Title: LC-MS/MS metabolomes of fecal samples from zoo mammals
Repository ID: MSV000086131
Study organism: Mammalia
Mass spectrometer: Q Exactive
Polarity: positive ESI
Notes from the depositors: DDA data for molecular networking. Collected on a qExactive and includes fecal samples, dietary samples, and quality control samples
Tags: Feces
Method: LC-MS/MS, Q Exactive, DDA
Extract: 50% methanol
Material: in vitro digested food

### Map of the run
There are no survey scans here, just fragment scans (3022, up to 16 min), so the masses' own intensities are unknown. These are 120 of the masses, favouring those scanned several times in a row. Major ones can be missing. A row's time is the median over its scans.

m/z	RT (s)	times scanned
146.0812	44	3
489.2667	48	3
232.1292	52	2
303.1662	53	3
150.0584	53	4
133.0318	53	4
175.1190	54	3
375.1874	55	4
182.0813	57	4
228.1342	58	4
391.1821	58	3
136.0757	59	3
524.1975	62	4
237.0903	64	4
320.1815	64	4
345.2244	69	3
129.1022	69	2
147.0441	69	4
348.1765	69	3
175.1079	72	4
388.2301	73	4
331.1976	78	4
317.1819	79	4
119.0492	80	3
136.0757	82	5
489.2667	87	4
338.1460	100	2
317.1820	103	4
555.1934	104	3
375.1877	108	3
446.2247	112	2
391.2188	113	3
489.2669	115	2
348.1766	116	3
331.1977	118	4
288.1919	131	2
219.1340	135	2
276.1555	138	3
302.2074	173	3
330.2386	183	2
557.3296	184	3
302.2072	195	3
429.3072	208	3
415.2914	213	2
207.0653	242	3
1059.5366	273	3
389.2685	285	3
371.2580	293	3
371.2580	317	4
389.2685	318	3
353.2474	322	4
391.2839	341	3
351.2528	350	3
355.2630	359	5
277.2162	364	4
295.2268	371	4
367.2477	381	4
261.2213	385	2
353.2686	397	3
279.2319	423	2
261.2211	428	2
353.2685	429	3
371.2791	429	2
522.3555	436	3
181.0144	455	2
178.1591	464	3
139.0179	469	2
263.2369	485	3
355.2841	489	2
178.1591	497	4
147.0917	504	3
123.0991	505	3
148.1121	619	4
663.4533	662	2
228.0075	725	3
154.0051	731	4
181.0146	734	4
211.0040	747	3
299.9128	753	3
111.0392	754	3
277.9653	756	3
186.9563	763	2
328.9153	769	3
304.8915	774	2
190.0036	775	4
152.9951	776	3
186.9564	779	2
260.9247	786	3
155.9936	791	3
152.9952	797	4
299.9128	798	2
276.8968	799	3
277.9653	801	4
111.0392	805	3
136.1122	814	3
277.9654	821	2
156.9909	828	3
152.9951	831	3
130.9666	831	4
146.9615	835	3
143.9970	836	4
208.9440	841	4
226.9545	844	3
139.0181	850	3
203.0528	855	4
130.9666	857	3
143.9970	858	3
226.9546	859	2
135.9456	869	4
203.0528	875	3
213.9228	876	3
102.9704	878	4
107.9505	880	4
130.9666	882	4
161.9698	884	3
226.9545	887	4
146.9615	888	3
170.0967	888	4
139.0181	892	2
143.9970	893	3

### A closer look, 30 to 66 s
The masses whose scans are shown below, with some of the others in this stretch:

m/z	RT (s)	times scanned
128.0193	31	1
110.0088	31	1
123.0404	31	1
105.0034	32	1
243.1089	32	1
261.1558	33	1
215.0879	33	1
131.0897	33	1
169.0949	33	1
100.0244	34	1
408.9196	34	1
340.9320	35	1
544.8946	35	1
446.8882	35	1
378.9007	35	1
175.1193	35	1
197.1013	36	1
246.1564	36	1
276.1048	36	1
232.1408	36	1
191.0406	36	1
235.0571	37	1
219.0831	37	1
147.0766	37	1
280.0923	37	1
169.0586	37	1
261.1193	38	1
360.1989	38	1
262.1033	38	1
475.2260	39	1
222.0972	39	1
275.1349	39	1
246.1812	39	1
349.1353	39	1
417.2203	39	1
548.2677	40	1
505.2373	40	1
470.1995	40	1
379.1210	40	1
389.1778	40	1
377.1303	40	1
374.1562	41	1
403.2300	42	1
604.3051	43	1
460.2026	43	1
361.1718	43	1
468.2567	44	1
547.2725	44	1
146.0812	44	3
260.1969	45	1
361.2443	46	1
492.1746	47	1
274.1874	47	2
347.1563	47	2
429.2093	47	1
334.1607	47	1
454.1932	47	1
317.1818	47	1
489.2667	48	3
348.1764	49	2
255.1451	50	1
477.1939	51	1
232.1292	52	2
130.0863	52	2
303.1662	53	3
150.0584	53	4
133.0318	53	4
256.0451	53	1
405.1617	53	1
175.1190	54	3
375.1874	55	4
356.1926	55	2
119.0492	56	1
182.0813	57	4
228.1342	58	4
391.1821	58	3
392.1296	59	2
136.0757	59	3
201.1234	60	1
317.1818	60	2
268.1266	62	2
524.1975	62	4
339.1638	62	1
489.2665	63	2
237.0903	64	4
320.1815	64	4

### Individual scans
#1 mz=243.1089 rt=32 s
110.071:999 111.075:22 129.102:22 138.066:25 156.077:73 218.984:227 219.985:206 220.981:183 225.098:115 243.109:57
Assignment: The ion is C9H15N4O4+. Estimated probability 1.00. Class: Carboxylic acids and derivatives.
Fragment ions:
- 110.071 C5H8N3+
- 156.077 C6H10N3O2+ (C3H5NO2 lost)
- 225.098 C9H13N4O3+ (H2O lost)
- 243.109 C9H15N4O4+ (precursor)

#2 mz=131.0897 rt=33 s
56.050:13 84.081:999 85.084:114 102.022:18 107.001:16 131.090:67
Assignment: Tentatively Pipecolic acid, O=C(O)C1CCCCN1 (C6H11NO2, [M+H]+). Estimated probability 0.58. Class: Carboxylic acids and derivatives. The selected precursor is its M+1 isotope peak.

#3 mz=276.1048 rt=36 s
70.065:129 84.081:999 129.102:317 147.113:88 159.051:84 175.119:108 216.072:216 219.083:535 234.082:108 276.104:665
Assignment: By mass alone: 129.102 C6H13N2O+, 84.081 C5H10N+, 70.065 C4H8N+. Commonly read as 84.081 (lysine or pipecolate immonium), though other structures fit.

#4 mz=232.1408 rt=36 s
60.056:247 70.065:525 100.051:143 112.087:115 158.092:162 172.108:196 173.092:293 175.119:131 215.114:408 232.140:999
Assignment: Tentatively Gly-Arg, N=C(N)NCCCC(NC(=O)CN)C(=O)O or a related isomer (C8H17N5O3, [M+H]+). Estimated probability 0.64. Class: Carboxylic acids and derivatives.
Fragment ions:
- 70.065 C4H8N+
- 100.051 C3H6N3O+
- 112.087 C5H10N3+
- 158.092 C6H12N3O2+ (C2H6N2O lost)
- 172.108 C7H14N3O2+ (CH4N2O lost)
- 173.092 C7H13N2O3+ (CH5N3 lost)
- 175.119 C6H15N4O2+ (C2H3NO lost)
- 215.114 C8H15N4O3+ (NH3 lost)
- 232.140 C8H18N5O3+ (precursor)

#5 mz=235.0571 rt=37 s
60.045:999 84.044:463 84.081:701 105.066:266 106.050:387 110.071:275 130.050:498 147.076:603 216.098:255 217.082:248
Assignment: The ion is C6H13KN4NaO2+. This ion alone may not settle the call. Estimated probability 0.92.
Fragment ions:
- 60.045 C2H6NO+
- 84.044 C4H6NO+
- 84.081 C5H10N+
- 105.066 C3H9N2O2+
- 110.071 C5H8N3+

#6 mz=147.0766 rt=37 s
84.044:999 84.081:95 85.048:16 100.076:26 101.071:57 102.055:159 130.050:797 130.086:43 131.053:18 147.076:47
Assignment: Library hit: Glutamine; C5H10N2O3; [M+H]+; N=C(O)CCC(N)C(=O)O. Belongs to Organic acids and derivatives / Carboxylic acids and derivatives.
Fragment ions:
- 84.044 C4H6NO+ (CH5NO2 lost)
- 101.071 C4H9N2O+ (CH2O2 lost)
- 102.055 C4H8NO2+ (CH3NO lost)
- 130.050 C5H8NO3+ (NH3 lost)
- 147.076 C5H11N2O3+ (precursor)

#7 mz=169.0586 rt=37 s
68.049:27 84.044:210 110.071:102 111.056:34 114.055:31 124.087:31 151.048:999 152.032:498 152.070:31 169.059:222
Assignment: Appears at about the same time as scan 6, and the two masses fit one molecule, C5H10N2O3, as [M+H]+ there and [M+Na]+ here. C5H10N2O3, seen as [M+Na]+; assigned to Glutamine, NC(=O)CCC(N)C(=O)O. Estimated probability 0.91. Class: Carboxylic acids and derivatives.
Fragment ions:
- 84.044 C4H6NO+ (CH4NNaO2 lost)
- 151.048 C5H8N2NaO2+ (H2O lost)
- 152.032 C5H7NNaO3+ (NH3 lost)
- 169.059 C5H10N2NaO3+ (precursor)
Structure candidates for C5H10N2O3 [M+Na]+, most likely first:
- Glutamine, NC(=O)CCC(N)C(=O)O (0.91)
- something else (0.09)

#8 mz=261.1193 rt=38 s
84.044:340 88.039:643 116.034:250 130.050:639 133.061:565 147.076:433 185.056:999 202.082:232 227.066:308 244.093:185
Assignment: The ion is C9H17N4O5+. Estimated probability 1.00. Class: Carboxylic acids and derivatives.
Fragment ions:
- 84.044 C4H6NO+
- 88.039 C3H6NO2+
- 116.034 C4H6NO3+
- 130.050 C5H8NO3+
- 133.061 C4H9N2O3+
- 147.076 C5H11N2O3+
- 185.056 C7H9N2O4+ (C2H8N2O lost)
- 202.082 C7H12N3O4+ (C2H5NO lost)
- 244.093 C9H14N3O5+ (NH3 lost)

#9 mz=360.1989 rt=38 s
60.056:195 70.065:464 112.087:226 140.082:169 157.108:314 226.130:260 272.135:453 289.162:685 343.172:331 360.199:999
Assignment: Tentatively Arg-Asn-Ala, CC(NC(=O)C(CC(N)=O)NC(=O)C(N)CCCN=C(N)N)C(=O)O or a related isomer (C13H25N7O5, [M+H]+). Estimated probability 0.67.
Fragment ions:
- 70.065 C4H8N+
- 112.087 C5H10N3+
- 140.082 C6H10N3O+
- 157.108 C6H13N4O+
- 226.130 C9H16N5O2+
- 272.135 C10H18N5O4+ (C3H8N2O lost)
- 289.162 C10H21N6O4+ (C3H5NO lost)
- 343.172 C13H23N6O5+ (NH3 lost)
- 360.199 C13H26N7O5+ (precursor)

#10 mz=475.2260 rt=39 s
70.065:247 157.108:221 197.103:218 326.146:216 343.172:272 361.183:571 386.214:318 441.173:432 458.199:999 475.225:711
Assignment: Ion C17H31N8O8+, likely [M+H]+ of C17H30N8O8; structure open. Estimated probability 0.76.
Fragment ions:
- 70.065 C4H8N+
- 157.108 C6H13N4O+
- 197.103 C8H13N4O2+
- 326.146 C13H20N5O5+
- 343.172 C13H23N6O5+
- 361.183 C13H25N6O6+
- 386.214 C15H28N7O5+ (C2H3NO3 lost)
- 458.199 C17H28N7O8+ (NH3 lost)
- 475.225 C17H31N8O8+ (precursor)

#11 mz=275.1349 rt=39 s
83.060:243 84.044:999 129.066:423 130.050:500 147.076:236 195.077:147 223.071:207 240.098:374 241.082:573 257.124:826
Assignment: Ion C10H19N4O5+, likely [M+H]+ of C10H18N4O5; structure open. Estimated probability 0.99. Class: Carboxylic acids and derivatives.
Fragment ions:
- 83.060 C4H7N2+
- 84.044 C4H6NO+
- 129.066 C5H9N2O2+
- 130.050 C5H8NO3+
- 147.076 C5H11N2O3+
- 195.077 C9H11N2O3+
- 240.098 C10H14N3O4+ (H2O + NH3 lost)
- 257.124 C10H17N4O4+ (H2O lost)
Structure candidates for C10H18N4O5 [M+H]+, most likely first:
- H-Gln-Gln-OH, NC(=O)CCC(N)C(=O)NC(CCC(N)=O)C(=O)O (0.42)
- something else (0.58)

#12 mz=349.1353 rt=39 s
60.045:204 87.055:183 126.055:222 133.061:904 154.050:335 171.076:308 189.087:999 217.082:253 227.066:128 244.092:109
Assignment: Tentatively Ser-Glu-Asn, NC(=O)CC(NC(=O)C(CCC(=O)O)NC(=O)C(N)CO)C(=O)O or a related isomer (C12H20N4O8, [M+H]+). Estimated probability 0.56.
Fragment ions:
- 60.045 C2H6NO+
- 87.055 C3H7N2O+
- 126.055 C6H8NO2+
- 133.061 C4H9N2O3+
- 154.050 C7H8NO3+
- 171.076 C7H11N2O3+
- 189.087 C7H13N2O4+
- 217.082 C8H13N2O5+
- 227.066 C9H11N2O5+
- 244.092 C9H14N3O5+

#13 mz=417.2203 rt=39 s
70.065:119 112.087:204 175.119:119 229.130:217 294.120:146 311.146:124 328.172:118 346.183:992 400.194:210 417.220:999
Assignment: Best ion formula, uncertain: C15H29N8O6+. Estimated probability 0.57.
Fragment ions:
- 70.065 C4H8N+
- 112.087 C5H10N3+
- 175.119 C6H15N4O2+
- 229.130 C9H17N4O3+
- 294.120 C12H16N5O4+
- 311.146 C12H19N6O4+
- 328.172 C12H22N7O4+ (C3H7NO2 lost)
- 346.183 C12H24N7O5+ (C3H5NO lost)
- 400.194 C15H26N7O6+ (NH3 lost)
- 417.220 C15H29N8O6+ (precursor)
Structure candidates for C15H28N8O6 [M+H]+, most likely first:
- Arg-Gln-Asn, NC(=O)CCC(NC(=O)C(N)CCCN=C(N)N)C(=O)NC(CC(N)=O)C(=O)O (0.10)
- Asn-Gln-Arg, NC(=O)CCC(NC(=O)C(N)CC(N)=O)C(=O)NC(CCCN=C(N)N)C(=O)O (0.07)
- something else (0.83)

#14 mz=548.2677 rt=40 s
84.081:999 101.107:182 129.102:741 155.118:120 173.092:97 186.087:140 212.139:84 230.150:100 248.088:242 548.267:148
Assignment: Best ion formula, uncertain: C21H38N7O10+. Estimated probability 0.55. Class: Carboxylic acids and derivatives.
Fragment ions:
- 84.081 C5H10N+
- 101.107 C5H13N2+
- 129.102 C6H13N2O+
- 155.118 C8H15N2O+
- 173.092 C7H13N2O3+
- 186.087 C7H12N3O3+
- 212.139 C10H18N3O2+
- 230.150 C10H20N3O3+
- 248.088 C8H14N3O6+
- 548.267 C21H38N7O10+ (precursor)

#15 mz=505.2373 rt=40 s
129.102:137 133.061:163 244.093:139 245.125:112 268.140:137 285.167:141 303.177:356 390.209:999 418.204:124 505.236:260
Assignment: By mass alone: 129.102 C6H13N2O+.

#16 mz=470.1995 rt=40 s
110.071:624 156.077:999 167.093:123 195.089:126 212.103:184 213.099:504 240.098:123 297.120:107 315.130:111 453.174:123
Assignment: Ion C18H28N7O8+, likely [M+H]+ of C18H27N7O8; structure open. Estimated probability 1.00. Class: Polypeptides.
Fragment ions:
- 110.071 C5H8N3+
- 156.077 C6H10N3O2+
- 167.093 C7H11N4O+
- 195.089 C10H13NO3+•
- 212.103 C9H14N3O3+
- 213.099 C8H13N4O3+
- 240.098 C10H14N3O4+
- 297.120 C12H17N4O5+
- 315.130 C12H19N4O6+
- 453.174 C18H25N6O8+ (NH3 lost)
Structure candidates for C18H27N7O8 [M+H]+, most likely first:
- NC(=O)CCC(N)C(=O)NC(CCC(=O)O)C(=O)NCC(=O)NC(Cc1cnc[nH]1)C(=O)O (in silico) (0.20)
- something else (0.80)

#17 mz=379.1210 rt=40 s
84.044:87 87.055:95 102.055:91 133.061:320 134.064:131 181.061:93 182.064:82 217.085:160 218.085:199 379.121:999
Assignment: By mass alone: 102.055 C4H8NO2+, 87.055 C3H7N2O+, 84.044 C4H6NO+. Commonly read as 84.044 (glutamate or glutamine fragment), though other structures fit.

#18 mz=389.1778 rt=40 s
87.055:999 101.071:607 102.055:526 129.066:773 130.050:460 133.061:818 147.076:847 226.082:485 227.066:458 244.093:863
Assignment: Best ion formula, uncertain: C14H25N6O7+. Estimated probability 0.77.
Fragment ions:
- 87.055 C3H7N2O+
- 101.071 C4H9N2O+
- 102.055 C4H8NO2+
- 129.066 C5H9N2O2+
- 130.050 C5H8NO3+
- 133.061 C4H9N2O3+
- 147.076 C5H11N2O3+
- 226.082 C9H12N3O4+
- 227.066 C9H11N2O5+
- 244.093 C9H14N3O5+
Structure candidates for C14H24N6O7 [M+H]+, most likely first:
- Gln-Asn-Gln, NC(=O)CCC(N)C(=O)NC(CC(N)=O)C(=O)NC(CCC(N)=O)C(=O)O (0.10)
- Asn-Gln-Gln, NC(=O)CCC(NC(=O)C(CCC(N)=O)NC(=O)C(N)CC(N)=O)C(=O)O (0.09)
- Gln-Gln-Asn, NC(=O)CCC(N)C(=O)NC(CCC(N)=O)C(=O)NC(CC(N)=O)C(=O)O (0.05)
- something else (0.76)

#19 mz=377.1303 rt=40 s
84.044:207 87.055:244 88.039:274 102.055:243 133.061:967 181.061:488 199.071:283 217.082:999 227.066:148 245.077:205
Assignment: Ion C13H21N4O9+, likely [M+H]+ of C13H20N4O9; structure open. Estimated probability 0.96.
Fragment ions:
- 84.044 C4H6NO+
- 87.055 C3H7N2O+
- 88.039 C3H6NO2+
- 102.055 C4H8NO2+
- 133.061 C4H9N2O3+
- 181.061 C8H9N2O3+
- 199.071 C8H11N2O4+
- 217.082 C8H13N2O5+
- 227.066 C9H11N2O5+
- 245.077 C9H13N2O6+
Structure candidates for C13H20N4O9 [M+H]+, most likely first:
- Asp-Glu-Asn, NC(=O)CC(NC(=O)C(CCC(=O)O)NC(=O)C(N)CC(=O)O)C(=O)O (0.46)
- Glu-Asp-Asn, NC(=O)CC(NC(=O)C(CC(=O)O)NC(=O)C(N)CCC(=O)O)C(=O)O (0.03)
- something else (0.51)

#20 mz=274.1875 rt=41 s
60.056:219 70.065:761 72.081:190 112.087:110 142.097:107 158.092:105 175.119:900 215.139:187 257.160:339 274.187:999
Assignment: The ion is C11H24N5O3+. Estimated probability 1.00. Class: Carboxylic acids and derivatives.
Fragment ions:
- 70.065 C4H8N+
- 72.081 C4H10N+
- 112.087 C5H10N3+
- 142.097 C6H12N3O+
- 158.092 C6H12N3O2+
- 175.119 C6H15N4O2+ (C5H9NO lost)
- 215.139 C10H19N2O3+ (CH5N3 lost)
- 257.160 C11H21N4O3+ (NH3 lost)
- 274.187 C11H24N5O3+ (precursor)

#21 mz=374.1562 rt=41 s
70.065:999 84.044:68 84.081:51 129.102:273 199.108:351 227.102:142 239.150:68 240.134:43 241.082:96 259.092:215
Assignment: Tentatively Pro-Glu-Glu, O=C(O)CCC(NC(=O)C(CCC(=O)O)NC(=O)C1CCCN1)C(=O)O or a related isomer (C15H23N3O8, [M+H]+). Estimated probability 0.52.
Fragment ions:
- 70.065 C4H8N+
- 84.044 C4H6NO+
- 84.081 C5H10N+
- 129.102 C6H13N2O+
- 199.108 C9H15N2O3+
- 227.102 C10H15N2O4+
- 240.134 C11H18N3O3+
- 241.082 C10H13N2O5+
- 259.092 C10H15N2O6+
Structure candidates for C15H23N3O8 [M+H]+, most likely first:
- Pro-Glu-Glu, O=C(O)CCC(NC(=O)C(CCC(=O)O)NC(=O)C1CCCN1)C(=O)O (0.33)
- something else (0.67)

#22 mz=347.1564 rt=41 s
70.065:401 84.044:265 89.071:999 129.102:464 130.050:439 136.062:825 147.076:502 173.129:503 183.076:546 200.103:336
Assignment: Ion C13H23N4O7+, likely [M+H]+ of C13H22N4O7; structure open. Estimated probability 0.99.
Fragment ions:
- 70.065 C4H8N+
- 84.044 C4H6NO+
- 89.071 C3H9N2O+
- 129.102 C6H13N2O+
- 130.050 C5H8NO3+
- 147.076 C5H11N2O3+
- 173.129 C8H17N2O2+
- 183.076 C8H11N2O3+
- 200.103 C8H14N3O3+
Structure candidates for C13H22N4O7 [M+H]+, most likely first:
- Ala-Gln-Glu, CC(N)C(=O)NC(CCC(N)=O)C(=O)NC(CCC(=O)O)C(=O)O (0.47)
- something else (0.53)

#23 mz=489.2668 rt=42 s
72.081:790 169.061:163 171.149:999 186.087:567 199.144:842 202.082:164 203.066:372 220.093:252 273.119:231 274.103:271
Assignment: Ion C20H37N6O8+, likely [M+H]+ of C20H36N6O8; structure open. Estimated probability 0.99. Class: Carboxylic acids and derivatives.
Fragment ions:
- 72.081 C4H10N+
- 169.061 C7H9N2O3+
- 171.149 C9H19N2O+
- 186.087 C7H12N3O3+
- 199.144 C10H19N2O2+
- 202.082 C7H12N3O4+
- 203.066 C7H11N2O5+
- 220.093 C7H14N3O5+
- 273.119 C10H17N4O5+
- 274.103 C10H16N3O6+
Structure candidates for C20H36N6O8 [M+H]+, most likely first:
- CC(NC(=O)C(NC(=O)C(N)C(C)C)C(C)C)C(=O)NC(CC(N)=O)C(=O)NC(CO)C(=O)O (in silico) (0.17)
- something else (0.83)

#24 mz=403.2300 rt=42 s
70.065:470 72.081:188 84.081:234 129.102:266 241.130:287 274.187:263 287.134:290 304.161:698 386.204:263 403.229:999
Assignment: Ion C16H31N6O6+, likely [M+H]+ of C16H30N6O6; structure open. Estimated probability 0.96.
Fragment ions:
- 70.065 C4H8N+
- 72.081 C4H10N+
- 84.081 C5H10N+
- 129.102 C6H13N2O+
- 241.130 C10H17N4O3+
- 274.187 C11H24N5O3+
- 287.134 C11H19N4O5+
- 304.161 C11H22N5O5+ (C5H9NO lost)
- 386.204 C16H28N5O6+ (NH3 lost)
- 403.229 C16H31N6O6+ (precursor)

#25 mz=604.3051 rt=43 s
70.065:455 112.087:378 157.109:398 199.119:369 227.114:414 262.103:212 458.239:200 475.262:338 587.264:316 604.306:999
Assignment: Ion C23H42N9O10+, likely [M+H]+ of C23H41N9O10; structure open. Estimated probability 0.96.
Fragment ions:
- 70.065 C4H8N+
- 112.087 C5H10N3+
- 157.109 C6H13N4O+
- 199.119 C8H15N4O2+
- 227.114 C9H15N4O3+
- 262.103 C9H16N3O6+
- 475.262 C18H35N8O7+
- 604.306 C23H42N9O10+ (precursor)
Structure candidates for C23H41N9O10 [M+H]+, most likely first:
- CC(C)C(NC(=O)C(CO)NC(=O)C(N)CCCNC(=N)N)C(=O)NC(CC(N)=O)C(=O)NC(CCC(=O)O)C(=O)O (in silico) (0.20)
- something else (0.80)

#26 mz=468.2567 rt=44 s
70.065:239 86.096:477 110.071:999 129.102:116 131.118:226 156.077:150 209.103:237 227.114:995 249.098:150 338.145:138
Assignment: Ion C20H34N7O6+, likely [M+H]+ of C20H33N7O6; structure open. Estimated probability 0.99. Class: Polypeptides.
Fragment ions:
- 70.065 C4H8N+
- 86.096 C5H12N+
- 110.071 C5H8N3+
- 129.102 C6H13N2O+
- 131.118 C6H15N2O+
- 156.077 C6H10N3O2+
- 209.103 C9H13N4O2+
- 227.114 C9H15N4O3+
- 249.098 C11H13N4O3+
- 338.145 C14H20N5O5+
Structure candidates for C20H33N7O6 [M+H]+, most likely first:
- CC(C)CC(N)C(=O)NC(CCC(N)=O)C(=O)NC(Cc1cnc[nH]1)C(=O)NC(C)C(=O)O (in silico) (0.06)
- CCC(C)C(N)C(=O)NC(CCC(N)=O)C(=O)NC(Cc1cnc[nH]1)C(=O)NC(C)C(=O)O (in silico) (0.05)
- something else (0.89)

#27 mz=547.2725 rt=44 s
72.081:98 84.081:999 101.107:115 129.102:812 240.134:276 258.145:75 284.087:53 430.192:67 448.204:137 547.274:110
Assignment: Ion C22H39N6O10+, likely [M+H]+ of C22H38N6O10; structure open. Estimated probability 1.00. Class: Carboxylic acids and derivatives.
Fragment ions:
- 72.081 C4H10N+
- 84.081 C5H10N+
- 101.107 C5H13N2+
- 129.102 C6H13N2O+
- 240.134 C11H18N3O3+
- 258.145 C11H20N3O4+
- 284.087 C11H14N3O6+
- 430.192 C17H28N5O8+
- 448.204 C17H30N5O9+ (C5H9NO lost)
- 547.274 C22H39N6O10+ (precursor)
Structure candidates for C22H38N6O10 [M+H]+, most likely first:
- CC(C)C(NC(=O)C(CC(=O)O)NC(=O)CNC(=O)C(CCC(=O)O)NC(=O)C(N)CCCCN)C(=O)O (in silico) (0.15)
- something else (0.85)

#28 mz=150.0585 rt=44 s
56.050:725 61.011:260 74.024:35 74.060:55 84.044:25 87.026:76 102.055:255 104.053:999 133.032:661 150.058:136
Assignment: Putatively Methionine (C5H11NO2S, [M+H]+): CSCCC(N)C(=O)O No standard was run, so an isomer is possible. Compound class: Carboxylic acids and derivatives.
Fragment ions:
- 56.050 C3H6N+ (C2H6O2S lost)
- 61.011 C2H5S+ (C3H7NO2 lost)
- 74.024 C2H4NO2+ (C3H8S lost)
- 74.060 C3H8NO+ (C2H4OS lost)
- 84.044 C4H6NO+
- 87.026 C4H7S+ (CH5NO2 lost)
- 102.055 C4H8NO2+ (CH4S lost)
- 104.053 C4H10NS+ (CH2O2 lost)
- 133.032 C5H9O2S+ (NH3 lost)
- 150.058 C5H12NO2S+ (precursor)

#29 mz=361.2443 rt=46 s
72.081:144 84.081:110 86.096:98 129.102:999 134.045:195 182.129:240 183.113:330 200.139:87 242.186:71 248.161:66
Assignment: Ion C16H33N4O5+, likely [M+H]+ of C16H32N4O5; structure open. Estimated probability 0.96. Class: Polypeptides.
Fragment ions:
- 72.081 C4H10N+
- 84.081 C5H10N+
- 86.096 C5H12N+
- 129.102 C6H13N2O+
- 134.045 C4H8NO4+
- 182.129 C9H16N3O+
- 183.113 C9H15N2O2+
- 200.139 C9H18N3O2+
- 242.186 C12H24N3O2+
- 248.161 C10H22N3O4+

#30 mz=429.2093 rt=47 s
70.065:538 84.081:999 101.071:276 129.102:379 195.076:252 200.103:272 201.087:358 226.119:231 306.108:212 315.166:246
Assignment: Ion C17H29N6O7+, likely [M+H]+ of C17H28N6O7; structure open. Estimated probability 1.00.
Fragment ions:
- 70.065 C4H8N+
- 84.081 C5H10N+
- 101.071 C4H9N2O+
- 129.102 C6H13N2O+
- 195.076 C9H11N2O3+
- 200.103 C8H14N3O3+
- 201.087 C8H13N2O4+
- 226.119 C10H16N3O3+
- 306.108 C14H16N3O5+
- 315.166 C13H23N4O5+
Structure candidates for C17H28N6O7 [M+H]+, most likely first:
- CC(NC(=O)C(CCC(N)=O)NC(=O)C1CCCN1C(=O)C(N)CC(N)=O)C(=O)O (in silico) (0.18)
- something else (0.82)

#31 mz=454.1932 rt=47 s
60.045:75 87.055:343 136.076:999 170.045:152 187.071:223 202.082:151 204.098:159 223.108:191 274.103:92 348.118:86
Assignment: Ion C19H28N5O8+, likely [M+H]+ of C19H27N5O8; structure open. Estimated probability 1.00. Class: Polypeptides.
Fragment ions:
- 60.045 C2H6NO+
- 87.055 C3H7N2O+
- 136.076 C8H10NO+
- 170.045 C7H8NO4+
- 187.071 C7H11N2O4+
- 202.082 C7H12N3O4+
- 204.098 C7H14N3O4+
- 223.108 C11H15N2O3+
- 274.103 C10H16N3O6+
Structure candidates for C19H27N5O8 [M+H]+, most likely first:
- CC(NC(=O)C(CC(N)=O)NC(=O)C(CO)NC(=O)C(N)Cc1ccc(O)cc1)C(=O)O (in silico) (0.22)
- something else (0.78)

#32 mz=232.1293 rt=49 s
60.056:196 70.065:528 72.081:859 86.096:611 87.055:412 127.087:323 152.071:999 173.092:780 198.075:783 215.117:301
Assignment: Ion C9H18N3O4+, likely [M+H]+ of C9H17N3O4; structure open. Estimated probability 0.96. Class: Carboxylic acids and derivatives.
Fragment ions:
- 70.065 C4H8N+
- 72.081 C4H10N+
- 86.096 C5H12N+
- 87.055 C3H7N2O+
- 127.087 C6H11N2O+
- 152.071 C8H10NO2+
- 173.092 C7H13N2O3+ (C2H5NO lost)
Structure candidates for C9H17N3O4 [M+H]+, most likely first:
- Asn-Val, CC(C)C(NC(=O)C(N)CC(N)=O)C(=O)O (0.32)
- something else (0.68)

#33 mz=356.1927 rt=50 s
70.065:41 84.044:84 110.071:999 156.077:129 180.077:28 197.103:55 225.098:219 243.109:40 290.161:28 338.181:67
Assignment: Tentatively CCC(C)C(NC(=O)C(CO)NC(=O)C(N)Cc1cnc[nH]1)C(=O)O or a related isomer (C15H25N5O5, [M+H]+). Estimated probability 0.51.
Fragment ions:
- 70.065 C4H8N+
- 84.044 C4H6NO+
- 110.071 C5H8N3+
- 156.077 C6H10N3O2+
- 197.103 C8H13N4O2+
- 225.098 C9H13N4O3+
- 243.109 C9H15N4O4+

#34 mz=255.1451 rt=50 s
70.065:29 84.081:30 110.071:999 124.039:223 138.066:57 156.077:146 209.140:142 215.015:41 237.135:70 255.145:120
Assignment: [M+H]+ of C11H18N4O3; probably histidyl-dl-valine, CC(C)C(NC(=O)C(N)Cc1cnc[nH]1)C(=O)O or a near isomer. Estimated probability 0.75. Class: Carboxylic acids and derivatives.
Fragment ions:
- 110.071 C5H8N3+
- 124.039 C6H6NO2+
- 138.066 C6H8N3O+
- 156.077 C6H10N3O2+ (C5H9NO lost)
- 209.140 C10H17N4O+ (CH2O2 lost)
- 237.135 C11H17N4O2+ (H2O lost)
- 255.145 C11H19N4O3+ (precursor)
Structure candidates for C11H18N4O3 [M+H]+, most likely first:
- histidyl-dl-valine, CC(C)C(NC(=O)C(N)Cc1cnc[nH]1)C(=O)O (0.20)
- valylhistidine, CC(C)C(N)C(=O)NC(Cc1cnc[nH]1)C(=O)O (0.04)
- something else (0.76)

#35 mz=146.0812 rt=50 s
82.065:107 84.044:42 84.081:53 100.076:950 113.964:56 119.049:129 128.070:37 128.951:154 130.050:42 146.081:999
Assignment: Ion C6H12NO3+, likely [M+H]+ of C6H11NO3; structure open. Estimated probability 0.94. Class: Carboxylic acids and derivatives.
Fragment ions:
- 82.065 C5H8N+ (CH2O2 + H2O lost)
- 84.044 C4H6NO+ (C2H6O2 lost)
- 84.081 C5H10N+ (CH2O3 lost)
- 100.076 C5H10NO+ (CH2O2 lost)
- 130.050 C5H8NO3+ (CH4 lost)
- 146.081 C6H12NO3+ (precursor)
Structure candidates for C6H11NO3 [M+H]+, most likely first:
- CN1CC(O)CC1C(=O)O (0.30)
- O=C(O)C1CCC(O)CN1 (0.09)
- something else (0.61)

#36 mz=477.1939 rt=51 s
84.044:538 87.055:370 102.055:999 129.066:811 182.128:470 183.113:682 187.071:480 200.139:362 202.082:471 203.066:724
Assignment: By mass alone: 129.066 C5H9N2O2+, 102.055 C4H8NO2+, 87.055 C3H7N2O+, 84.044 C4H6NO+. Commonly read as 84.044 (glutamate or glutamine fragment), though other structures fit.

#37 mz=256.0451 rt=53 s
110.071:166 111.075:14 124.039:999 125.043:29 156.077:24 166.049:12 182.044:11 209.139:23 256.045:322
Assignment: The ion is C10H10NO7+. Estimated probability 0.98.
Fragment ions:
- 124.039 C6H6NO2+
- 256.045 C10H10NO7+ (precursor)
Structure candidates for C10H9NO7 [M+H]+, most likely first:
- O=C(OC(C(=O)O)C(O)C(=O)O)c1cccnc1 (in silico) (0.08)
- 2,5,6-trihydroxy-2-pyridin-3-yl-1,3-dioxepane-4,7-dione, O=C1OC(O)(c2cccnc2)OC(=O)C(O)C1O (0.05)
- O=C(OC(C(=O)O)C(O)C(=O)O)c1ccncc1 (in silico) (0.04)
- something else (0.83)

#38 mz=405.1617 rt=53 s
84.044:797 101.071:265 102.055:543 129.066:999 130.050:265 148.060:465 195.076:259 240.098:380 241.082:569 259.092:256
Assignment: Ion C15H25N4O9+, likely [M+H]+ of C15H24N4O9; structure open. Estimated probability 0.95.
Fragment ions:
- 84.044 C4H6NO+
- 101.071 C4H9N2O+
- 102.055 C4H8NO2+
- 129.066 C5H9N2O2+
- 130.050 C5H8NO3+
- 148.060 C5H10NO4+
- 195.076 C9H11N2O3+
- 240.098 C10H14N3O4+
- 241.082 C10H13N2O5+
- 259.092 C10H15N2O6+

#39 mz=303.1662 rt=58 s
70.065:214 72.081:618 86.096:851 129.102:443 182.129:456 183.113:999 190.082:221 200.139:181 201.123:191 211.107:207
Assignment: Ion C12H23N4O5+, likely [M+H]+ of C12H22N4O5; structure open. Estimated probability 1.00.
Fragment ions:
- 70.065 C4H8N+
- 72.081 C4H10N+
- 86.096 C5H12N+
- 129.102 C6H13N2O+
- 182.129 C9H16N3O+
- 183.113 C9H15N2O2+
- 190.082 C6H12N3O4+
- 200.139 C9H18N3O2+
- 201.123 C9H17N2O3+
- 211.107 C10H15N2O3+ (C2H8N2O2 lost)

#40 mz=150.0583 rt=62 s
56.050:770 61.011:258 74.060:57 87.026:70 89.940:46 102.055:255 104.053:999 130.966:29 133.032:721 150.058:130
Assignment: [M+H]+, C5H11NO2S, CSCCC(N)C(=O)O, Methionine [level 2]. Compound class: Carboxylic acids and derivatives.
Fragment ions:
- 56.050 C3H6N+ (C2H6O2S lost)
- 61.011 C2H5S+ (C3H7NO2 lost)
- 74.060 C3H8NO+ (C2H4OS lost)
- 87.026 C4H7S+ (CH5NO2 lost)
- 102.055 C4H8NO2+ (CH4S lost)
- 104.053 C4H10NS+ (CH2O2 lost)
- 133.032 C5H9O2S+ (NH3 lost)
- 150.058 C5H12NO2S+ (precursor)

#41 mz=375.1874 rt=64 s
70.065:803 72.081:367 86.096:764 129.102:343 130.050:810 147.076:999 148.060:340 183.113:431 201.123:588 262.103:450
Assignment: Ion C15H27N4O7+, likely [M+H]+ of C15H26N4O7; structure open. Estimated probability 0.99.
Fragment ions:
- 70.065 C4H8N+
- 72.081 C4H10N+
- 86.096 C5H12N+
- 129.102 C6H13N2O+
- 130.050 C5H8NO3+
- 147.076 C5H11N2O3+
- 148.060 C5H10NO4+
- 183.113 C9H15N2O2+
- 201.123 C9H17N2O3+
- 262.103 C9H16N3O6+

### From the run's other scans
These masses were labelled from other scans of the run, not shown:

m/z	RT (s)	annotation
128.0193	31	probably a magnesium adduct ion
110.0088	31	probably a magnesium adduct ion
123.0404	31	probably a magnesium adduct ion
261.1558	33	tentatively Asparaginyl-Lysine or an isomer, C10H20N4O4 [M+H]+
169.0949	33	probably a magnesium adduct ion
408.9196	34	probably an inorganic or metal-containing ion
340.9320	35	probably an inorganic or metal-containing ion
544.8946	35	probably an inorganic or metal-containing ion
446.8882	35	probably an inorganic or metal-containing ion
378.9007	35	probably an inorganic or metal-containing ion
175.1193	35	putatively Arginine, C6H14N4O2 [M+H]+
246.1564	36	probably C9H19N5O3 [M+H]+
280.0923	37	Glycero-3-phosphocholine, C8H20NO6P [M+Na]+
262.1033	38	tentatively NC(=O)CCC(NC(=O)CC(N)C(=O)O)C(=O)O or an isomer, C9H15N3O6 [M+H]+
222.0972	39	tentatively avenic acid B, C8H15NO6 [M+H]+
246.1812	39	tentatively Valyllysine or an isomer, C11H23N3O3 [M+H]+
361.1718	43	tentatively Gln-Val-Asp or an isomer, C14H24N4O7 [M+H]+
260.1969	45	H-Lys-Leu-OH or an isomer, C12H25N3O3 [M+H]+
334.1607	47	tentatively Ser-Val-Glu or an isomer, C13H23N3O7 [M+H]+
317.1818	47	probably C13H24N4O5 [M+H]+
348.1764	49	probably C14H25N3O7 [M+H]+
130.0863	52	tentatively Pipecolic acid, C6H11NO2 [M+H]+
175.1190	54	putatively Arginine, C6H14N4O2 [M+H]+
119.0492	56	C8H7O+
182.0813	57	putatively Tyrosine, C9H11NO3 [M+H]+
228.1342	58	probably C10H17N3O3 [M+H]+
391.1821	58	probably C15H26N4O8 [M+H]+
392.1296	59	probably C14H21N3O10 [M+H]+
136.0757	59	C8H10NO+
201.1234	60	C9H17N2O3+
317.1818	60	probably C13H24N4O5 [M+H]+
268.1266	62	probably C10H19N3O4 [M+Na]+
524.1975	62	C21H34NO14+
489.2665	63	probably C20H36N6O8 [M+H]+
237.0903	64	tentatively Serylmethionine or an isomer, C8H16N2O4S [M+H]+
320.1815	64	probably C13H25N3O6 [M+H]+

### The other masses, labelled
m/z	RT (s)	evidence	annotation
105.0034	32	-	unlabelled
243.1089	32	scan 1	C9H15N4O4+
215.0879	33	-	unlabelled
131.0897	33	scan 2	perhaps an isotope peak of C6H12NO2+
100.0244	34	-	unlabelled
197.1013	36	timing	probably [M+Na]+ of the molecule that gives 175.1193 (putatively Arginine)
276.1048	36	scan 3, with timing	probably [M+2Na-H]+ of the molecule that gives 232.1408 (tentatively Gly-Arg or an isomer)
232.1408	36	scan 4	tentatively Gly-Arg or an isomer, C8H17N5O3 [M+H]+
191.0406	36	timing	probably [M+2Na-H]+ of the molecule that gives 147.0766 (putatively Glutamine)
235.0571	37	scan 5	probably C6H13KN4NaO2+
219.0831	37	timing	probably [M+2Na-H]+ of the molecule that gives 175.1193 (putatively Arginine)
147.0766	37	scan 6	putatively Glutamine, C5H10N2O3 [M+H]+
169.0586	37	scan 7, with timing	probably [M+Na]+ of the molecule that gives 147.0766 (putatively Glutamine)
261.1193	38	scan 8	C9H17N4O5+
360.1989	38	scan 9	tentatively Arg-Asn-Ala or an isomer, C13H25N7O5 [M+H]+
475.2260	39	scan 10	probably C17H30N8O8 [M+H]+
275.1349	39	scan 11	probably C10H18N4O5 [M+H]+
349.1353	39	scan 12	tentatively Ser-Glu-Asn or an isomer, C12H20N4O8 [M+H]+
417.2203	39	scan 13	tentatively C15H29N8O6+
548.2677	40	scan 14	tentatively C21H38N7O10+
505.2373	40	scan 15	unlabelled
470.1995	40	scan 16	probably C18H27N7O8 [M+H]+
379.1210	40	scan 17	unlabelled
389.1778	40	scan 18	tentatively C14H25N6O7+
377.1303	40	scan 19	probably C13H20N4O9 [M+H]+
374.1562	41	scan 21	tentatively Pro-Glu-Glu or an isomer, C15H23N3O8 [M+H]+
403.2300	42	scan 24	probably C16H30N6O6 [M+H]+
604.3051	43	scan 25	probably C23H41N9O10 [M+H]+
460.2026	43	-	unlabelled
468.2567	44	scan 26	probably C20H33N7O6 [M+H]+
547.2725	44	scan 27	probably C22H38N6O10 [M+H]+
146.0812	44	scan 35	probably C6H11NO3 [M+H]+
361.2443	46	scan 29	probably C16H32N4O5 [M+H]+
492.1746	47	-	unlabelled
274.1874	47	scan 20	C11H24N5O3+
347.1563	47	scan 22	probably C13H22N4O7 [M+H]+
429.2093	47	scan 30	probably C17H28N6O7 [M+H]+
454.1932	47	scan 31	probably C19H27N5O8 [M+H]+
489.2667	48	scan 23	probably C20H36N6O8 [M+H]+
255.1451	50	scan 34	likely histidyl-dl-valine or an isomer, C11H18N4O3 [M+H]+
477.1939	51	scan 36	unlabelled
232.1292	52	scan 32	probably C9H17N3O4 [M+H]+
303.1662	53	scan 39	probably C12H22N4O5 [M+H]+
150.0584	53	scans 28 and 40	putatively Methionine, C5H11NO2S [M+H]+
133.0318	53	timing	probably [M+H-NH3]+ of the molecule that gives 150.0584 (putatively Methionine)
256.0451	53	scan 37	C10H10NO7+
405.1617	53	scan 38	probably C15H24N4O9 [M+H]+
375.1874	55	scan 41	probably C15H26N4O7 [M+H]+
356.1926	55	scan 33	tentatively CCC(C)C(NC(=O)C(CO)NC(=O)C(N)Cc1cnc[nH]1)C(=O)O or an isomer, C15H25N5O5 [M+H]+
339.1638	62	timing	probably [M+Na]+ of the molecule that gives 317.1818 (C13H24N4O5)

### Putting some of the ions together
- At 35 s, 3 masses probably come from one molecule, putatively Arginine (C6H14N4O2): 175.1193 [M+H]+, 197.1013 [M+Na]+ and 219.0831 [M+2Na-H]+.
- At 36 s, 2 masses probably come from one molecule, tentatively Gly-Arg or an isomer (C8H17N5O3): 232.1408 [M+H]+ and 276.1048 [M+2Na-H]+.
- At 37 s, 3 masses probably come from one molecule, putatively Glutamine (C5H10N2O3): 147.0766 [M+H]+, 169.0586 [M+Na]+ and 191.0406 [M+2Na-H]+.
- At 53 s, 2 masses probably come from one molecule, putatively Methionine (C5H11NO2S): 150.0584 [M+H]+ and 133.0318 [M+H-NH3]+.
- At 60 s, 2 masses probably come from one molecule, C13H24N4O5: 317.1818 [M+H]+ and 339.1638 [M+Na]+.